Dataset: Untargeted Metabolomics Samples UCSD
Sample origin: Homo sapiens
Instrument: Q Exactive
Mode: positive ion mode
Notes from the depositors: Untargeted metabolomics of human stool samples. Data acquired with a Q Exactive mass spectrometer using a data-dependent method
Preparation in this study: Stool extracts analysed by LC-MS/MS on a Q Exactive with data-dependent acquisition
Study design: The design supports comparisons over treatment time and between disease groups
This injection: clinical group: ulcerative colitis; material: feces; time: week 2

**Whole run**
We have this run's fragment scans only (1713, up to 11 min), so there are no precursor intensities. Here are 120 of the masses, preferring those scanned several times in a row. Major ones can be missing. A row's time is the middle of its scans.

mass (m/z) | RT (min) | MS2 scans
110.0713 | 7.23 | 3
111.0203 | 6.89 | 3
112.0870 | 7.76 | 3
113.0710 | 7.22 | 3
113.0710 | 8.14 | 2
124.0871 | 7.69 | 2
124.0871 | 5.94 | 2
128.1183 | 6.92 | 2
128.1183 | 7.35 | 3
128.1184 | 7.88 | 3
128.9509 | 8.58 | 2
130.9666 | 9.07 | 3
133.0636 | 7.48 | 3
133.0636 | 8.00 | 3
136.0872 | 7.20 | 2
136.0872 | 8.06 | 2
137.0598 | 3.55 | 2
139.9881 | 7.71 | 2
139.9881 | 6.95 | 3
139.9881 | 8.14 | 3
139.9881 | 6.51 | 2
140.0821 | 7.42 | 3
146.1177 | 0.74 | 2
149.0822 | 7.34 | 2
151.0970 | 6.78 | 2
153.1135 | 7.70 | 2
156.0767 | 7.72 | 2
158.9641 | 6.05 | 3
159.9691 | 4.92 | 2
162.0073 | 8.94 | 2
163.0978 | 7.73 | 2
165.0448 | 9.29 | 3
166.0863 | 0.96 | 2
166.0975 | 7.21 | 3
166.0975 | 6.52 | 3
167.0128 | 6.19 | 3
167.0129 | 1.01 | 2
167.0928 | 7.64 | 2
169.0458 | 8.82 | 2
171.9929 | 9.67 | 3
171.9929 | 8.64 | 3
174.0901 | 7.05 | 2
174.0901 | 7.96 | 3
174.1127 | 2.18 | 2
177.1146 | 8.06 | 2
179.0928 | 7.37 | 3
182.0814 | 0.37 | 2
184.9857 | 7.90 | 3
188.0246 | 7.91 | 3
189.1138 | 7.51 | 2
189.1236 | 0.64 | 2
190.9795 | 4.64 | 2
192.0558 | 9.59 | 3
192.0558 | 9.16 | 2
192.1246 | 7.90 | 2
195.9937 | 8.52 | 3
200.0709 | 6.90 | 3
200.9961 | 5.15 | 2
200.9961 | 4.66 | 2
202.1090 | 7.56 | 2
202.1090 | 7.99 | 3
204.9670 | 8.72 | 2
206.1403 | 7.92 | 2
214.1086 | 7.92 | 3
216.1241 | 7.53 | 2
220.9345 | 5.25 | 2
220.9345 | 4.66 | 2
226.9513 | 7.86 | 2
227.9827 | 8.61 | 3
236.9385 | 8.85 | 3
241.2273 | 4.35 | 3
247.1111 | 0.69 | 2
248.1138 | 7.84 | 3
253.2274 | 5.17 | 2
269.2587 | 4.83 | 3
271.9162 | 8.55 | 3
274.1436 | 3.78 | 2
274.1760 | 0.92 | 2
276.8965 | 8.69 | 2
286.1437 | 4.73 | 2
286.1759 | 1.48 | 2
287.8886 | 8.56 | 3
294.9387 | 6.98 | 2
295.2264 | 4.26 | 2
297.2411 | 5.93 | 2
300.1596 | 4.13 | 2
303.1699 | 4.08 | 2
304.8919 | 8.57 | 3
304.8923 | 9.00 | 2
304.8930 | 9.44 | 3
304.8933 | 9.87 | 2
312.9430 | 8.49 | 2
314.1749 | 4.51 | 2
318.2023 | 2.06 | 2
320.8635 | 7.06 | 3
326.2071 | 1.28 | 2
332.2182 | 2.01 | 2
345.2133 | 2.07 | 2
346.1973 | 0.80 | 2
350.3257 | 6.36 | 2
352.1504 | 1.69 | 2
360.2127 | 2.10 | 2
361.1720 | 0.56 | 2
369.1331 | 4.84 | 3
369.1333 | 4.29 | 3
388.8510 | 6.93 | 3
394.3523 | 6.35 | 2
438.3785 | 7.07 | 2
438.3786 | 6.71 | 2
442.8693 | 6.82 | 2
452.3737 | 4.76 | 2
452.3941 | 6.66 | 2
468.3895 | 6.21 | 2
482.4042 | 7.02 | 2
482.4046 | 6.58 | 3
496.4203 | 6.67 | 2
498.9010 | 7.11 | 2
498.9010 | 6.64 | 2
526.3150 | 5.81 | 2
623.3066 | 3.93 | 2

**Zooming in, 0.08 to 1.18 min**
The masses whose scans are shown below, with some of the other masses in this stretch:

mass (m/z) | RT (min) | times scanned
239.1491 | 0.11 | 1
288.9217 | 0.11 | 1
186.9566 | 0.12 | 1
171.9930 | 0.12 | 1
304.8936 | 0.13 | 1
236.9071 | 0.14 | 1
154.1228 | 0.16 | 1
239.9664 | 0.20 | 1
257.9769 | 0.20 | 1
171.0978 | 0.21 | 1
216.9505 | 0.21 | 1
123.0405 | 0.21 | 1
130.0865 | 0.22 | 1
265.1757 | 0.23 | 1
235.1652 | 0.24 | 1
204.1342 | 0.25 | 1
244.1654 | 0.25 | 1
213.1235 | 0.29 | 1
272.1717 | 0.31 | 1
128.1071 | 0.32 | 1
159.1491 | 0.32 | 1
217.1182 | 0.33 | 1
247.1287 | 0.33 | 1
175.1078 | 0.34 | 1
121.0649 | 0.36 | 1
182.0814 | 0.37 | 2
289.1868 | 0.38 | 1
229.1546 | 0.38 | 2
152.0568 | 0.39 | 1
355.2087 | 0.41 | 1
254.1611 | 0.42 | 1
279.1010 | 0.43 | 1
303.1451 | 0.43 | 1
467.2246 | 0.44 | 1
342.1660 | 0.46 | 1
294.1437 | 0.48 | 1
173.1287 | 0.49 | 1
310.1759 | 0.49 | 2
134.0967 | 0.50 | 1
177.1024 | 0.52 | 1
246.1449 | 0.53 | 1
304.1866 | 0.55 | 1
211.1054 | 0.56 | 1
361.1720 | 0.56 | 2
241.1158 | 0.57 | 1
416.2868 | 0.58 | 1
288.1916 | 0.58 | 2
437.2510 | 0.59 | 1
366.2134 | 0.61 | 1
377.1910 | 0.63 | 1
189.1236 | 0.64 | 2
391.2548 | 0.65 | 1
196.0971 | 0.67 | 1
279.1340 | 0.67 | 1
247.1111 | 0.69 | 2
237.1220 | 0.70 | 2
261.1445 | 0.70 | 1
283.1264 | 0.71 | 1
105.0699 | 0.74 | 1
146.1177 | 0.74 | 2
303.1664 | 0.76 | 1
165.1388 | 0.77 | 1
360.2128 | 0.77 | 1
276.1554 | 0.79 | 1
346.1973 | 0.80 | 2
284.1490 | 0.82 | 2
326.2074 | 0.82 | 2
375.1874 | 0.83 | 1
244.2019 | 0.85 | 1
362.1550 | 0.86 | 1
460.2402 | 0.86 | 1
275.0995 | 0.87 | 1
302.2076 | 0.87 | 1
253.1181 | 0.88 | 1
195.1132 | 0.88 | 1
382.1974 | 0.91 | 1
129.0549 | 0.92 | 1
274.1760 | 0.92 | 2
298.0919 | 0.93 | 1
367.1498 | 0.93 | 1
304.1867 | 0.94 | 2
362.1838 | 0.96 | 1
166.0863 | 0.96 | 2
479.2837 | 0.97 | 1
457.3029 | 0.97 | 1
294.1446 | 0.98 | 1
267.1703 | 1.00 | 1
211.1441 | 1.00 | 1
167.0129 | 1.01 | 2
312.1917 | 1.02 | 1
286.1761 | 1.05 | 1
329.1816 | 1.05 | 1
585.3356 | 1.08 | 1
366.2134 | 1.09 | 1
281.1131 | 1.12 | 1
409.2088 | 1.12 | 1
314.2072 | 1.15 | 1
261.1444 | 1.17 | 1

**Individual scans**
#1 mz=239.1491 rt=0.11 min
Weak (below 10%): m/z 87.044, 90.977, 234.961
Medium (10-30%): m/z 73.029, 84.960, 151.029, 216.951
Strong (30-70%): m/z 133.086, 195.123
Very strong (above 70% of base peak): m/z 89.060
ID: Tentatively pentaethylene glycol, OCCOCCOCCOCCOCCO (C10H22O6, [M+H]+). Confidence 0.70. Class: Organooxygen compounds.
Chance of each structure for C10H22O6 [M+H]+: pentaethylene glycol, OCCOCCOCCOCCOCCO: 0.70; something else: 0.30
Fragment ions: 73.029 C3H5O2+; 87.044 C4H7O2+; 89.060 C4H9O2+; 133.086 C6H13O3+; 195.123 C8H19O5+ loss of C2H4O

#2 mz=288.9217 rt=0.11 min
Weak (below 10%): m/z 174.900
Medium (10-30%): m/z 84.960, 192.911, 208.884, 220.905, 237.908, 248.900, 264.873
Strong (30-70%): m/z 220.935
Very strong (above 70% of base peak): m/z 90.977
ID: Reads as inorganic or metal-containing ion. Confidence 0.80.

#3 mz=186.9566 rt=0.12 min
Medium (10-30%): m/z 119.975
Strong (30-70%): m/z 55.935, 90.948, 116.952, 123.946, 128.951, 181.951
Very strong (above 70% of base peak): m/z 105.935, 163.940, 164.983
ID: Reads as inorganic or metal-containing ion. Confidence 0.80.

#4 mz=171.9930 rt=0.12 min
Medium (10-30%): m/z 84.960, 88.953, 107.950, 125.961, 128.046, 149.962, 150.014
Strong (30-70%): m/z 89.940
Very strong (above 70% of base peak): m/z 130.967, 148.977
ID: Reads as inorganic or metal-containing ion. Confidence 0.80.

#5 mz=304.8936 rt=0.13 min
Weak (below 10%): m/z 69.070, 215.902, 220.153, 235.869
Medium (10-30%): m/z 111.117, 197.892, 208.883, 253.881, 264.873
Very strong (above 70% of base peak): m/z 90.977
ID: Reads as inorganic or metal-containing ion. Confidence 0.80.

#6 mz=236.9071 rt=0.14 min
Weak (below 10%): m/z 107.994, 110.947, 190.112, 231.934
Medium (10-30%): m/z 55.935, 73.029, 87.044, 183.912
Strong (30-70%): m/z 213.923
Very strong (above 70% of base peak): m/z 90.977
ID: Reads as inorganic or metal-containing ion. Confidence 0.80.

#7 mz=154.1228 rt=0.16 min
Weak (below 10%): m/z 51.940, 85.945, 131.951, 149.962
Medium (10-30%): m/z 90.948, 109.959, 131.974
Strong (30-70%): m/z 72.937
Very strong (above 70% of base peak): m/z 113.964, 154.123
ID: Reads as inorganic or metal-containing ion. Confidence 0.80.

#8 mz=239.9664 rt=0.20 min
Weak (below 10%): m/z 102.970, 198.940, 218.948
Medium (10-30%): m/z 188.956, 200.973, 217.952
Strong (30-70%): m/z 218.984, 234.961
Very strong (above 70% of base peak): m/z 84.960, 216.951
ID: Reads as inorganic or metal-containing ion. Confidence 0.80.

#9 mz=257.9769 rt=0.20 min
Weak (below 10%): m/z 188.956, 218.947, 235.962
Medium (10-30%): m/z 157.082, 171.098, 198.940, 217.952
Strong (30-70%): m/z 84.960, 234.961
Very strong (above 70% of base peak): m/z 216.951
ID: Reads as inorganic or metal-containing ion. Confidence 0.80.

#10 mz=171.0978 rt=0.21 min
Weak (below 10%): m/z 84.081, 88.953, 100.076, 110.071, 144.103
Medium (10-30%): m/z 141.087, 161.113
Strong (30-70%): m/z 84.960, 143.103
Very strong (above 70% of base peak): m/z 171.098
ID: Precursor loses CO to 143.103, CH2O to 141.087. No confident formula. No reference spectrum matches.

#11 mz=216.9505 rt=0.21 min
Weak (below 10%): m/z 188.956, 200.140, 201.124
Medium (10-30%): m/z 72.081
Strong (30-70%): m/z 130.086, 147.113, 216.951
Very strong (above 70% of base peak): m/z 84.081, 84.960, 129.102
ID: Reads as inorganic or metal-containing ion. This scan alone may not settle the call. Confidence 0.78.

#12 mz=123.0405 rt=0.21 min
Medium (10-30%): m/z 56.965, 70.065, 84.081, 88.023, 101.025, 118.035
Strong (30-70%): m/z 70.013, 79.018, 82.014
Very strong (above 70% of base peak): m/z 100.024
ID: Likely magnesium adduct ion: MgC4H7N2O+. Confidence 0.60.

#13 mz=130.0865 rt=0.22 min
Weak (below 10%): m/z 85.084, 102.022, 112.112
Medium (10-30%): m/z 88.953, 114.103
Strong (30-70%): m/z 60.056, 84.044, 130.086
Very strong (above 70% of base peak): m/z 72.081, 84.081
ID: Tentatively Pipecolic acid, O=C(O)C1CCCCN1 (C6H11NO2, [M+H]+). Confidence 0.61. Class: Carboxylic acids and derivatives.
Chance of each structure for C6H11NO2 [M+H]+: Pipecolic acid, O=C(O)C1CCCCN1: 0.61; something else: 0.39
Fragment ions: 72.081 C4H10N+ loss of C2H2O2; 84.044 C4H6NO+ loss of C2H6O; 84.081 C5H10N+ loss of CH2O2; 130.086 C6H12NO2+ (precursor)

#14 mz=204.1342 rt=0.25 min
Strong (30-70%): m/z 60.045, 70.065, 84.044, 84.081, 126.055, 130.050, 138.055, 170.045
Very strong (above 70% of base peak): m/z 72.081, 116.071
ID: Ion C8H18N3O3+, likely [M+H]+ of C8H17N3O3; structure open. Confidence 0.74. Class: Carboxylic acids and derivatives.
Fragment ions: 60.045 C2H6NO+; 70.065 C4H8N+; 72.081 C4H10N+; 84.044 C4H6NO+; 84.081 C5H10N+; 116.071 C5H10NO2+ loss of C3H8N2O; 126.055 C6H8NO2+; 130.050 C5H8NO3+ loss of C3H10N2

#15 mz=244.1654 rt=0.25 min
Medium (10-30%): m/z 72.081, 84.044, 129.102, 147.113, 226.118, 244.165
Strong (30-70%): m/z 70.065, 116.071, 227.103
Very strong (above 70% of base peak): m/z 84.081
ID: [M+H]+ of C11H21N3O3; a weak lead is Lysylproline, NCCCCC(N)C(=O)N1CCCC1C(=O)O or something close to it. Confidence 0.61. Class: Carboxylic acids and derivatives.
Fragment ions: 70.065 C4H8N+; 72.081 C4H10N+; 84.044 C4H6NO+; 84.081 C5H10N+; 116.071 C5H10NO2+; 129.102 C6H13N2O+; 147.113 C6H15N2O2+ loss of C5H7NO; 244.165 C11H22N3O3+ (precursor)

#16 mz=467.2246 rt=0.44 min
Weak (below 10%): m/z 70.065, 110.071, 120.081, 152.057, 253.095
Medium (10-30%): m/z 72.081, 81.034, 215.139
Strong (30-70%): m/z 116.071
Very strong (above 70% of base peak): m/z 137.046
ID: Tentative composition C20H31N6O7+. This ion alone may not settle the call. Confidence 0.56.
Fragment ions: 70.065 C4H8N+; 72.081 C4H10N+; 81.034 C5H5O+; 110.071 C5H8N3+; 116.071 C5H10NO2+; 120.081 C8H10N+; 137.046 C5H5N4O+; 152.057 C5H6N5O+; 215.139 C10H19N2O3+

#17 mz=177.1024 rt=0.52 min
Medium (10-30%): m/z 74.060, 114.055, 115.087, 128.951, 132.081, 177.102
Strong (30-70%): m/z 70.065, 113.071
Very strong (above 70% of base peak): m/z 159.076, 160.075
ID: Ion C10H13N2O+, likely [M+H]+ of C10H12N2O; structure open. Confidence 0.90.
Chance of each structure for C10H12N2O [M+H]+: 4-Hydroxytryptamine, NCCc1c[nH]c2cccc(O)c12: 0.10; something else: 0.90
Fragment ions: 70.065 C4H8N+; 74.060 C3H8NO+; 113.071 C5H9N2O+ loss of C5H4; 132.081 C9H10N+ loss of CH3NO; 160.075 C10H10NO+ loss of NH3; 177.102 C10H13N2O+ (precursor)

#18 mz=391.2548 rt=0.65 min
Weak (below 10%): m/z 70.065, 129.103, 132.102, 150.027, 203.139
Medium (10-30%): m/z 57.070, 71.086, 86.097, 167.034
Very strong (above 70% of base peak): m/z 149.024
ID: Low-mass fragments fit 132.102 C6H14NO2+, 86.097 C5H12N+, 71.086 C5H11+, 70.065 C4H8N+, 57.070 C4H9+. No confident formula. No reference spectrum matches.

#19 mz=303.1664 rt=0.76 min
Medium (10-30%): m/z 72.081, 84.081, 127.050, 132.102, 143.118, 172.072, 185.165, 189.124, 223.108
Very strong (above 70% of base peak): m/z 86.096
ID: Ion C12H23N4O5+, likely [M+H]+ of C12H22N4O5; structure open. Confidence 0.98.
Chance of each structure for C12H22N4O5 [M+H]+: Asn-Gly-Ile, CCC(C)C(NC(=O)CNC(=O)C(N)CC(N)=O)C(=O)O: 0.11; Asn-Gly-Leu, CC(C)CC(NC(=O)CNC(=O)C(N)CC(N)=O)C(=O)O: 0.06; something else: 0.83
Fragment ions: 72.081 C4H10N+; 84.081 C5H10N+; 86.096 C5H12N+; 127.050 C5H7N2O2+; 132.102 C6H14NO2+; 143.118 C7H15N2O+; 172.072 C6H10N3O3+; 185.165 C10H21N2O+; 189.124 C8H17N2O3+; 223.108 C11H15N2O3+

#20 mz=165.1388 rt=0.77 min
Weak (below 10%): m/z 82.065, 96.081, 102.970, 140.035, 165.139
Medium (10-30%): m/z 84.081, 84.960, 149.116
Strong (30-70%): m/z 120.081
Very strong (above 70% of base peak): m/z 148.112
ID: Composition C10H17N2+; not identified further. Confidence 1.00.
Fragment ions: 84.081 C5H10N+ loss of C5H7N; 120.081 C8H10N+ loss of C2H7N; 148.112 C10H14N+ loss of NH3; 165.139 C10H17N2+ (precursor)

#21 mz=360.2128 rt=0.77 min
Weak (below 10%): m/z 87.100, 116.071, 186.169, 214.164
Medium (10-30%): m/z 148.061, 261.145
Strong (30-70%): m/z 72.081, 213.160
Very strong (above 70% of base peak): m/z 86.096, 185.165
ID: Ion C16H30N3O6+, likely [M+H]+ of C16H29N3O6; structure open. Confidence 0.96. Class: Polypeptides.
Chance of each structure for C16H29N3O6 [M+H]+: Ile-Val-Glu, CCC(C)C(N)C(=O)NC(C(=O)NC(CCC(=O)O)C(=O)O)C(C)C: 0.48; Leu-Val-Glu, CC(C)CC(N)C(=O)NC(C(=O)NC(CCC(=O)O)C(=O)O)C(C)C: 0.06; Val-Ile-Glu, CCC(C)C(NC(=O)C(N)C(C)C)C(=O)NC(CCC(=O)O)C(=O)O: 0.04; something else: 0.42
Fragment ions: 72.081 C4H10N+; 86.096 C5H12N+; 116.071 C5H10NO2+; 148.061 C5H10NO4+; 185.165 C10H21N2O+; 213.160 C11H21N2O2+; 261.145 C11H21N2O5+ loss of C5H9NO

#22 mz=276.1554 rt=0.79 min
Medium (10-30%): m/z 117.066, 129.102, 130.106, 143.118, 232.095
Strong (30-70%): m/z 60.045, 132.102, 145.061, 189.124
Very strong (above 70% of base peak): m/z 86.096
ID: Ion C11H22N3O5+, likely [M+H]+ of C11H21N3O5; structure open. Confidence 0.96. Class: Carboxylic acids and derivatives.
Chance of each structure for C11H21N3O5 [M+H]+: Ser-Gly-Leu, CC(C)CC(NC(=O)CNC(=O)C(N)CO)C(=O)O: 0.45; Ser-Gly-Ile, CCC(C)C(NC(=O)CNC(=O)C(N)CO)C(=O)O: 0.05; something else: 0.50
Fragment ions: 60.045 C2H6NO+; 86.096 C5H12N+; 117.066 C4H9N2O2+; 129.102 C6H13N2O+; 132.102 C6H14NO2+; 143.118 C7H15N2O+; 145.061 C5H9N2O3+; 189.124 C8H17N2O3+ loss of C3H5NO2

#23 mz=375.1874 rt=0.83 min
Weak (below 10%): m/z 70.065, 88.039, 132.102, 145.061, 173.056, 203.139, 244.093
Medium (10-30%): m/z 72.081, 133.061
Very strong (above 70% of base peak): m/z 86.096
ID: Ion C15H27N4O7+, likely [M+H]+ of C15H26N4O7; structure open. Confidence 0.96.
Fragment ions: 70.065 C4H8N+; 72.081 C4H10N+; 86.096 C5H12N+; 88.039 C3H6NO2+; 132.102 C6H14NO2+; 133.061 C4H9N2O3+; 145.061 C5H9N2O3+; 173.056 C6H9N2O4+; 203.139 C9H19N2O3+; 244.093 C9H14N3O5+

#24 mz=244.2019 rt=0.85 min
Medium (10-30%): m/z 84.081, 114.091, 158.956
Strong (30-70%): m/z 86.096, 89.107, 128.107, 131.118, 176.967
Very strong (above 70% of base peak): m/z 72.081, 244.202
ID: Composition C12H26N3O2+; not identified further. Confidence 1.00. Class: Carboxylic acids and derivatives.
Fragment ions: 72.081 C4H10N+; 84.081 C5H10N+; 86.096 C5H12N+; 89.107 C4H13N2+; 114.091 C6H12NO+; 128.107 C7H14NO+; 131.118 C6H15N2O+; 244.202 C12H26N3O2+ (precursor)

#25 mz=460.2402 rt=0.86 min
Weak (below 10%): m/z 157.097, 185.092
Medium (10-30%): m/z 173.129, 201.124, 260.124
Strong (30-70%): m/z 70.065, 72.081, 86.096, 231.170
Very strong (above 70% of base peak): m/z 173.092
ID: Ion C19H34N5O8+, likely [M+H]+ of C19H33N5O8; structure open. Confidence 0.94. Class: Polypeptides.
Fragment ions: 70.065 C4H8N+; 72.081 C4H10N+; 86.096 C5H12N+; 157.097 C7H13N2O2+; 173.092 C7H13N2O3+; 173.129 C8H17N2O2+; 185.092 C8H13N2O3+; 201.124 C9H17N2O3+; 231.170 C11H23N2O3+; 260.124 C10H18N3O5+

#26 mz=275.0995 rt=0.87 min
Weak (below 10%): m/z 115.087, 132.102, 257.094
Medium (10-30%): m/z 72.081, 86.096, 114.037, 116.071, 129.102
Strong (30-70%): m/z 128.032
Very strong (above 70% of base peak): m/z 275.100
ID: Ion C12H16N2NaO4+, likely [M+Na]+ of C12H16N2O4; structure open. Confidence 0.90. Class: Carboxylic acids and derivatives. This scan alone may not settle the call.
Chance of each structure for C12H16N2O4 [M+Na]+: H-Phe-Ser-OH, NC(Cc1ccccc1)C(=O)NC(CO)C(=O)O: 0.14; Ser-phe, NC(CO)C(=O)NC(Cc1ccccc1)C(=O)O: 0.04; something else: 0.82
Fragment ions: 72.081 C4H10N+; 86.096 C5H12N+; 115.087 C5H11N2O+; 116.071 C5H10NO2+; 128.032 C3H7NNaO3+; 129.102 C6H13N2O+; 132.102 C6H14NO2+; 275.100 C12H16N2NaO4+ (precursor)

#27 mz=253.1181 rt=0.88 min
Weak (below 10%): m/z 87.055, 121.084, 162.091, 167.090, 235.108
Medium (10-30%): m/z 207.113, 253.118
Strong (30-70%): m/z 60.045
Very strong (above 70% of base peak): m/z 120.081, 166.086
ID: Elutes with scan 26, and together they fit one molecule, C12H16N2O4, as [M+Na]+ there and [M+H]+ here. Ser-phe, C12H16N2O4, [M+H]+, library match (level 2). SMILES OCC(N)C(=O)NC(Cc1ccccc1)C(=O)O. Belongs to Organic acids and derivatives / Carboxylic acids and derivatives.
Fragment ions: 60.045 C2H6NO+; 87.055 C3H7N2O+; 120.081 C8H10N+ phenylalanine immonium; 162.091 C10H12NO+ loss of C2H5NO3; 166.086 C9H12NO2+ loss of C3H5NO2; 207.113 C11H15N2O2+ loss of CH2O2; 235.108 C12H15N2O3+ loss of H2O; 253.118 C12H17N2O4+ (precursor)

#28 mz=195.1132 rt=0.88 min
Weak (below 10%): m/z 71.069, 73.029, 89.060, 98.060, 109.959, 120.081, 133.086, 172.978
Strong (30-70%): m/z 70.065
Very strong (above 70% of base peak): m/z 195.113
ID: Ion C10H15N2O2+, likely [M+H]+ of C10H14N2O2; structure open. Confidence 0.94. Class: Carboxylic acids and derivatives.
Chance of each structure for C10H14N2O2 [M+H]+: O=C1C2CCCN2C(=O)C2CCCN12: 0.50; C=CCC1NC(=O)C2CCCN2C1=O: 0.04; O=C1NC2(CCC2)C(=O)N2CCCC12: 0.03; something else: 0.43
Fragment ions: 70.065 C4H8N+; 98.060 C5H8NO+ loss of C5H7NO; 195.113 C10H15N2O2+ (precursor)

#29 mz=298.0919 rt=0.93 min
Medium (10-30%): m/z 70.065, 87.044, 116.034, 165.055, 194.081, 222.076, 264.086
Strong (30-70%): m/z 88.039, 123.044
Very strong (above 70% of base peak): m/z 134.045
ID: Composition C13H16NO7+; not identified further. Confidence 1.00. Class: Carboxylic acids and derivatives.
Fragment ions: 70.065 C4H8N+; 87.044 C4H7O2+; 88.039 C3H6NO2+; 116.034 C4H6NO3+; 123.044 C7H7O2+; 134.045 C4H8NO4+; 165.055 C9H9O3+; 194.081 C10H12NO3+; 222.076 C11H12NO4+ loss of C2H4O3

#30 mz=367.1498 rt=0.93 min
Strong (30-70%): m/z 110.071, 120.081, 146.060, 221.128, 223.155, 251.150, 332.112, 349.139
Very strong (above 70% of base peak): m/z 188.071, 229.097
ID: Ion C17H23N2O7+, likely [M+H]+ of C17H22N2O7; structure open. Confidence 0.97.
Chance of each structure for C17H22N2O7 [M+H]+: 1-beta-D-Glucopyranosyl-L-tryptophan, NC(Cc1cn(C2OC(CO)C(O)C(O)C2O)c2ccccc12)C(=O)O: 0.09; Tryptophan 2-C-mannoside, NC(Cc1c(C2OC(CO)C(O)C(O)C2O)[nH]c2ccccc12)C(=O)O: 0.06; something else: 0.85
Fragment ions: 120.081 C8H10N+; 146.060 C9H8NO+; 188.071 C11H10NO2+; 221.128 C12H17N2O2+; 229.097 C13H13N2O2+; 332.112 C17H18NO6+ loss of H2O + NH3; 349.139 C17H21N2O6+ loss of H2O

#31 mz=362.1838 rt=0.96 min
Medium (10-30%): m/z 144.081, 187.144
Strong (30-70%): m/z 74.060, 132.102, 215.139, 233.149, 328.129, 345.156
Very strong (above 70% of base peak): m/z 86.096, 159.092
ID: Low-mass fragments fit 159.092 C10H11N2+, 144.081 C10H10N+, 132.102 C6H14NO2+, 86.096 C5H12N+, 74.060 C3H8NO+. Commonly read as 159.092 (tryptophan immonium), 86.096 (leucine or isoleucine immonium), though other structures fit. No confident formula. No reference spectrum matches.

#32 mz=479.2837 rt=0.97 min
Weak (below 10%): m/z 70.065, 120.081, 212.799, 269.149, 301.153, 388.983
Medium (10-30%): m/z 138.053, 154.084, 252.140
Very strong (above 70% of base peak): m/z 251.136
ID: Composition C22H40N4NaO6+; not identified further. Confidence 0.97. Class: Carboxylic acids and derivatives.
Fragment ions: 138.053 C5H9NNaO2+; 154.084 C6H13NNaO2+; 251.136 C11H20N2NaO3+

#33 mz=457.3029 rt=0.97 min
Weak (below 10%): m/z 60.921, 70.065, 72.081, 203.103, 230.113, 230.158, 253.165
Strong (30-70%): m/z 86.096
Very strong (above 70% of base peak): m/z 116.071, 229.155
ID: Composition C22H41N4O6+; not identified further. Confidence 0.99. Class: Carboxylic acids and derivatives.
Fragment ions: 70.065 C4H8N+; 72.081 C4H10N+; 86.096 C5H12N+; 116.071 C5H10NO2+; 203.103 C8H15N2O4+; 229.155 C11H21N2O3+; 230.113 C9H16N3O4+

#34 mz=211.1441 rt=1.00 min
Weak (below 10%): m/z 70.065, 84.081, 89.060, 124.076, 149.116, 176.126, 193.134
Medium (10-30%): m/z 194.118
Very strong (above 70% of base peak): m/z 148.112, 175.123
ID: Composition C11H19N2O2+; not identified further. Confidence 0.99.
Fragment ions: 70.065 C4H8N+; 84.081 C5H10N+; 124.076 C7H10NO+ loss of C4H9NO; 148.112 C10H14N+ loss of CH5NO2; 175.123 C11H15N2+ loss of 2 H2O; 193.134 C11H17N2O+ loss of H2O; 194.118 C11H16NO2+ loss of NH3

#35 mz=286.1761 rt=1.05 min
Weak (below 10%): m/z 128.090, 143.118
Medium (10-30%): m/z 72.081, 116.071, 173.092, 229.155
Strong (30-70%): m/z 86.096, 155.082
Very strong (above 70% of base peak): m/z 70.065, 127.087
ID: Ion C13H24N3O4+, likely [M+H]+ of C13H23N3O4; structure open. Confidence 0.96.
Chance of each structure for C13H23N3O4 [M+H]+: Gly-Pro-Ile, CCC(C)C(NC(=O)C1CCCN1C(=O)CN)C(=O)O: 0.15; Gly-Pro-Leu, CC(C)CC(NC(=O)C1CCCN1C(=O)CN)C(=O)O: 0.10; something else: 0.75
Fragment ions: 70.065 C4H8N+; 72.081 C4H10N+; 86.096 C5H12N+; 116.071 C5H10NO2+; 127.087 C6H11N2O+; 143.118 C7H15N2O+; 155.082 C7H11N2O2+; 173.092 C7H13N2O3+; 229.155 C11H21N2O3+ loss of C2H3NO

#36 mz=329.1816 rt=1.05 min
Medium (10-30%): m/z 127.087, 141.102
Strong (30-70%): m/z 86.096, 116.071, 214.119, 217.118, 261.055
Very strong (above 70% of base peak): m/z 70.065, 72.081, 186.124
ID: [M+H]+ of C14H24N4O5; a weak lead is Asn-Val-Pro, CC(C)C(NC(=O)C(N)CC(N)=O)C(=O)N1CCCC1C(=O)O or something close to it. Confidence 0.66. Class: Carboxylic acids and derivatives.
Fragment ions: 70.065 C4H8N+; 72.081 C4H10N+; 86.096 C5H12N+; 116.071 C5H10NO2+; 127.087 C6H11N2O+; 141.102 C7H13N2O+; 186.124 C8H16N3O2+; 214.119 C9H16N3O3+; 217.118 C9H17N2O4+

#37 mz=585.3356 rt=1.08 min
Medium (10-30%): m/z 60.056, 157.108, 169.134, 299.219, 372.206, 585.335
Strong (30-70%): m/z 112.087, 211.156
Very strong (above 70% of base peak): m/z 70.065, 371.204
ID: Ion C25H45N8O8+, likely [M+H]+ of C25H44N8O8; structure open. Confidence 0.91. Class: Polypeptides.
Chance of each structure for C25H44N8O8 [M+H]+: CC(C)C(NC(=O)C1CCCN1C(=O)C(CC(=O)O)NC(=O)C(NC(=O)C(N)CCCNC(=N)N)C(C)C)C(=O)O (in silico): 0.16; something else: 0.84
Fragment ions: 70.065 C4H8N+; 112.087 C5H10N3+; 157.108 C6H13N4O+; 169.134 C9H17N2O+; 211.156 C10H19N4O+; 299.219 C13H27N6O2+; 371.204 C15H27N6O5+; 585.335 C25H45N8O8+ (precursor)

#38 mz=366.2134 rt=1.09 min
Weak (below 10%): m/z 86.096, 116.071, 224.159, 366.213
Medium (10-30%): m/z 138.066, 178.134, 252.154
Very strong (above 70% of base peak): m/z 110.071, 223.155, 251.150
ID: Ion C17H28N5O4+, likely [M+H]+ of C17H27N5O4; structure open. Confidence 0.99. Class: Carboxylic acids and derivatives.
Chance of each structure for C17H27N5O4 [M+H]+: CC(C)CC(NC(=O)C(N)Cc1cnc[nH]1)C(=O)N1CCCC1C(=O)O: 0.44; CCC(C)C(NC(=O)C(N)Cc1cnc[nH]1)C(=O)N1CCCC1C(=O)O: 0.16; something else: 0.40
Fragment ions: 86.096 C5H12N+; 110.071 C5H8N3+; 116.071 C5H10NO2+; 138.066 C6H8N3O+; 178.134 C10H16N3+; 223.155 C11H19N4O+; 251.150 C12H19N4O2+; 366.213 C17H28N5O4+ (precursor)

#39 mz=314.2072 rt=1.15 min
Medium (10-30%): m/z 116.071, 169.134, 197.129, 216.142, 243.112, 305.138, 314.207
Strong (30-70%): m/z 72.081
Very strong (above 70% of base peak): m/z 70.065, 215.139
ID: Ion C15H28N3O4+, likely [M+H]+ of C15H27N3O4; structure open. Confidence 0.96.
Chance of each structure for C15H27N3O4 [M+H]+: Val-Pro-Val, CC(C)C(N)C(=O)N1CCCC1C(=O)NC(C(=O)O)C(C)C: 0.22; Pro-Val-Val, CC(C)C(NC(=O)C(NC(=O)C1CCCN1)C(C)C)C(=O)O: 0.08; Val-Val-Pro, CC(C)C(N)C(=O)NC(C(=O)N1CCCC1C(=O)O)C(C)C: 0.06; something else: 0.64
Fragment ions: 70.065 C4H8N+; 72.081 C4H10N+; 116.071 C5H10NO2+; 169.134 C9H17N2O+; 197.129 C10H17N2O2+; 215.139 C10H19N2O3+ loss of C5H9NO; 314.207 C15H28N3O4+ (precursor)

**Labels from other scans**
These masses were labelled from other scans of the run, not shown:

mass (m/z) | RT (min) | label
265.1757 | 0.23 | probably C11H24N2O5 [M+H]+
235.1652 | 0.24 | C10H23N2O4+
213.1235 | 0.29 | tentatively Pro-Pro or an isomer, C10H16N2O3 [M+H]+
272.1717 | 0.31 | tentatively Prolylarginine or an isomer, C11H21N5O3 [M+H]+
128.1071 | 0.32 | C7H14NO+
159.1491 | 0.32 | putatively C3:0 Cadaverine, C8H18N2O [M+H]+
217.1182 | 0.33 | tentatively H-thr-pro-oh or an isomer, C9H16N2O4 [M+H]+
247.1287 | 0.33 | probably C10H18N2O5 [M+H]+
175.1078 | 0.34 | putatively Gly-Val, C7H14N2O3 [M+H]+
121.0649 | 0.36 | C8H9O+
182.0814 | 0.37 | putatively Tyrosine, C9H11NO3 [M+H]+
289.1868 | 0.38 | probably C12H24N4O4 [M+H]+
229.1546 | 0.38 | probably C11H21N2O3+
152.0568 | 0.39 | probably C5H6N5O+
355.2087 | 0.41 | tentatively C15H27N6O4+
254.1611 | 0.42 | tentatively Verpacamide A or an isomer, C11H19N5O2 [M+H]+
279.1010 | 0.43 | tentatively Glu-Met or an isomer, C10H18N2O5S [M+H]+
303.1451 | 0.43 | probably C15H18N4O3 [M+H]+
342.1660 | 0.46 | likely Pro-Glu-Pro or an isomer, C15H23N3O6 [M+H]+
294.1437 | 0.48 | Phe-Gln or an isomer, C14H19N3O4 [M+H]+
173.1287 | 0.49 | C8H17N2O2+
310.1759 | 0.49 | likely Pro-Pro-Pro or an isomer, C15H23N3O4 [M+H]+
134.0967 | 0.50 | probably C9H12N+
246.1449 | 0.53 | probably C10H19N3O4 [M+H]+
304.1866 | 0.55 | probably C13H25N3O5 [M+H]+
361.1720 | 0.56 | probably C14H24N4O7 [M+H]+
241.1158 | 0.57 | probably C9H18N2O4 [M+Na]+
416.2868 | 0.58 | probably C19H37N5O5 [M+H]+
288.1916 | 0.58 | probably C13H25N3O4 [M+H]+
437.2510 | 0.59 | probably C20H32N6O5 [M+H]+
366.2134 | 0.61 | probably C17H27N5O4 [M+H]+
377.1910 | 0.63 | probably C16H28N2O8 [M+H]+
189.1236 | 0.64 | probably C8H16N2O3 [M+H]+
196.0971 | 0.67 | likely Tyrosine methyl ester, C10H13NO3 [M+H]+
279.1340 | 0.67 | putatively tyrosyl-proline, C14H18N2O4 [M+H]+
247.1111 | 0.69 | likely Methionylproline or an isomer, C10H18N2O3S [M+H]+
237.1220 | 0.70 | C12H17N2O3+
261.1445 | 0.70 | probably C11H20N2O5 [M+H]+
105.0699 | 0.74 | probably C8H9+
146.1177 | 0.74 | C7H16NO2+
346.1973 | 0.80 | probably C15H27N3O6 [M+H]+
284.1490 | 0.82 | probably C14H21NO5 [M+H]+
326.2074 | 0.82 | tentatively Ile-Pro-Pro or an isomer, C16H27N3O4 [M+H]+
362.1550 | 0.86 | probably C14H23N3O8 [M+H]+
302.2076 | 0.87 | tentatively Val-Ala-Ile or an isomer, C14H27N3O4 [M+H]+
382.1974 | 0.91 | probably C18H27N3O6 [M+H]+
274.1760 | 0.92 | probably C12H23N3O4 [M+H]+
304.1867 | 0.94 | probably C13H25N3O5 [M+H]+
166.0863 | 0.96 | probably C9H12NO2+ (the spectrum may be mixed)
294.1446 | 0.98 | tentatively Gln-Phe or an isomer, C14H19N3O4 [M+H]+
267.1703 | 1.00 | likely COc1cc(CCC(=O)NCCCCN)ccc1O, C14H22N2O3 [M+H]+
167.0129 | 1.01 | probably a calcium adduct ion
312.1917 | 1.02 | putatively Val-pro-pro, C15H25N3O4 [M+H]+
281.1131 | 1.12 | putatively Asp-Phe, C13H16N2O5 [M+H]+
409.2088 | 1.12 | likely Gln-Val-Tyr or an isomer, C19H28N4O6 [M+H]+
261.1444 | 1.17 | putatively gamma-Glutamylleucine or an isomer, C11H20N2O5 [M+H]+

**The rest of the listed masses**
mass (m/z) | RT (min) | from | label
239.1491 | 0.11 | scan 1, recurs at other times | tentatively pentaethylene glycol, C10H22O6 [M+H]+, usually a lab contaminant (perhaps background, or a peak's tail)
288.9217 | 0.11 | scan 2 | probably an inorganic or metal-containing ion
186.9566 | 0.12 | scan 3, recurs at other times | probably an inorganic or metal-containing ion (perhaps background, or a peak's tail)
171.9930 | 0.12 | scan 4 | probably an inorganic or metal-containing ion
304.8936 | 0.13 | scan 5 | probably an inorganic or metal-containing ion
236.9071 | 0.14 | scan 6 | probably an inorganic or metal-containing ion
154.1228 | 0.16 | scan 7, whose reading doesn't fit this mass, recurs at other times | unassigned (perhaps background, or a peak's tail)
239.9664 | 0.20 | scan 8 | probably an inorganic or metal-containing ion
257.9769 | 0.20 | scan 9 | probably an inorganic or metal-containing ion
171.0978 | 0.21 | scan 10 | unassigned
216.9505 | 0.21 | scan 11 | probably an inorganic or metal-containing ion
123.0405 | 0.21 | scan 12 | probably a magnesium adduct ion
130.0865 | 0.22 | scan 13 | tentatively Pipecolic acid, C6H11NO2 [M+H]+
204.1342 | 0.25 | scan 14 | probably C8H17N3O3 [M+H]+
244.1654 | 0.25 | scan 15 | tentatively Lysylproline or an isomer, C11H21N3O3 [M+H]+
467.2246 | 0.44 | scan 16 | tentatively C20H31N6O7+
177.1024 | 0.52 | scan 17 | probably C10H12N2O [M+H]+
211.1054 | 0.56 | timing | probably [M+Na]+ of the molecule that gives 189.1236 (C8H16N2O3)
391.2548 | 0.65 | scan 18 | unassigned
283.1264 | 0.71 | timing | probably [M+Na]+ of the molecule that gives 261.1445 (C11H20N2O5)
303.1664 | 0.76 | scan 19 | probably C12H22N4O5 [M+H]+
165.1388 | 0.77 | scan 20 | C10H17N2+
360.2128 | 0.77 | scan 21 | probably C16H29N3O6 [M+H]+
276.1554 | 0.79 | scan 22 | probably C11H21N3O5 [M+H]+
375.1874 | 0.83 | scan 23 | probably C15H26N4O7 [M+H]+
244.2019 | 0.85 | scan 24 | C12H26N3O2+
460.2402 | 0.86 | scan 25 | probably C19H33N5O8 [M+H]+
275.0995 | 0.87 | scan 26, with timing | probably [M+Na]+ of the molecule that gives 253.1181 (putatively Ser-phe)
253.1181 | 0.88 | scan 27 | putatively Ser-phe, C12H16N2O4 [M+H]+
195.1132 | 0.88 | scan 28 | probably C10H14N2O2 [M+H]+
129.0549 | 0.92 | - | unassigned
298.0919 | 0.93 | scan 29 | C13H16NO7+
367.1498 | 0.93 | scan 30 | probably C17H22N2O7 [M+H]+
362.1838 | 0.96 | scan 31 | unassigned
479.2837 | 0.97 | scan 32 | C22H40N4NaO6+
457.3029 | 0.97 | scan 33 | C22H41N4O6+
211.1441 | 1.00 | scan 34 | C11H19N2O2+
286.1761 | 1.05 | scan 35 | probably C13H23N3O4 [M+H]+
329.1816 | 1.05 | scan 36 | tentatively Asn-Val-Pro or an isomer, C14H24N4O5 [M+H]+
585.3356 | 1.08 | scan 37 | probably C25H44N8O8 [M+H]+
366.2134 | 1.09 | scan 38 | probably C17H27N5O4 [M+H]+
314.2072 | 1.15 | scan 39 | probably C15H27N3O4 [M+H]+

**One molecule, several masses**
- At 0.64 min, 2 masses probably come from one molecule, C8H16N2O3: 189.1236 [M+H]+ and 211.1054 [M+Na]+.
- At 0.70 min, 2 masses probably come from one molecule, C11H20N2O5: 261.1445 [M+H]+ and 283.1264 [M+Na]+.
- At 0.88 min, 2 masses probably come from one molecule, putatively Ser-phe (C12H16N2O4): 253.1181 [M+H]+ and 275.0995 [M+Na]+.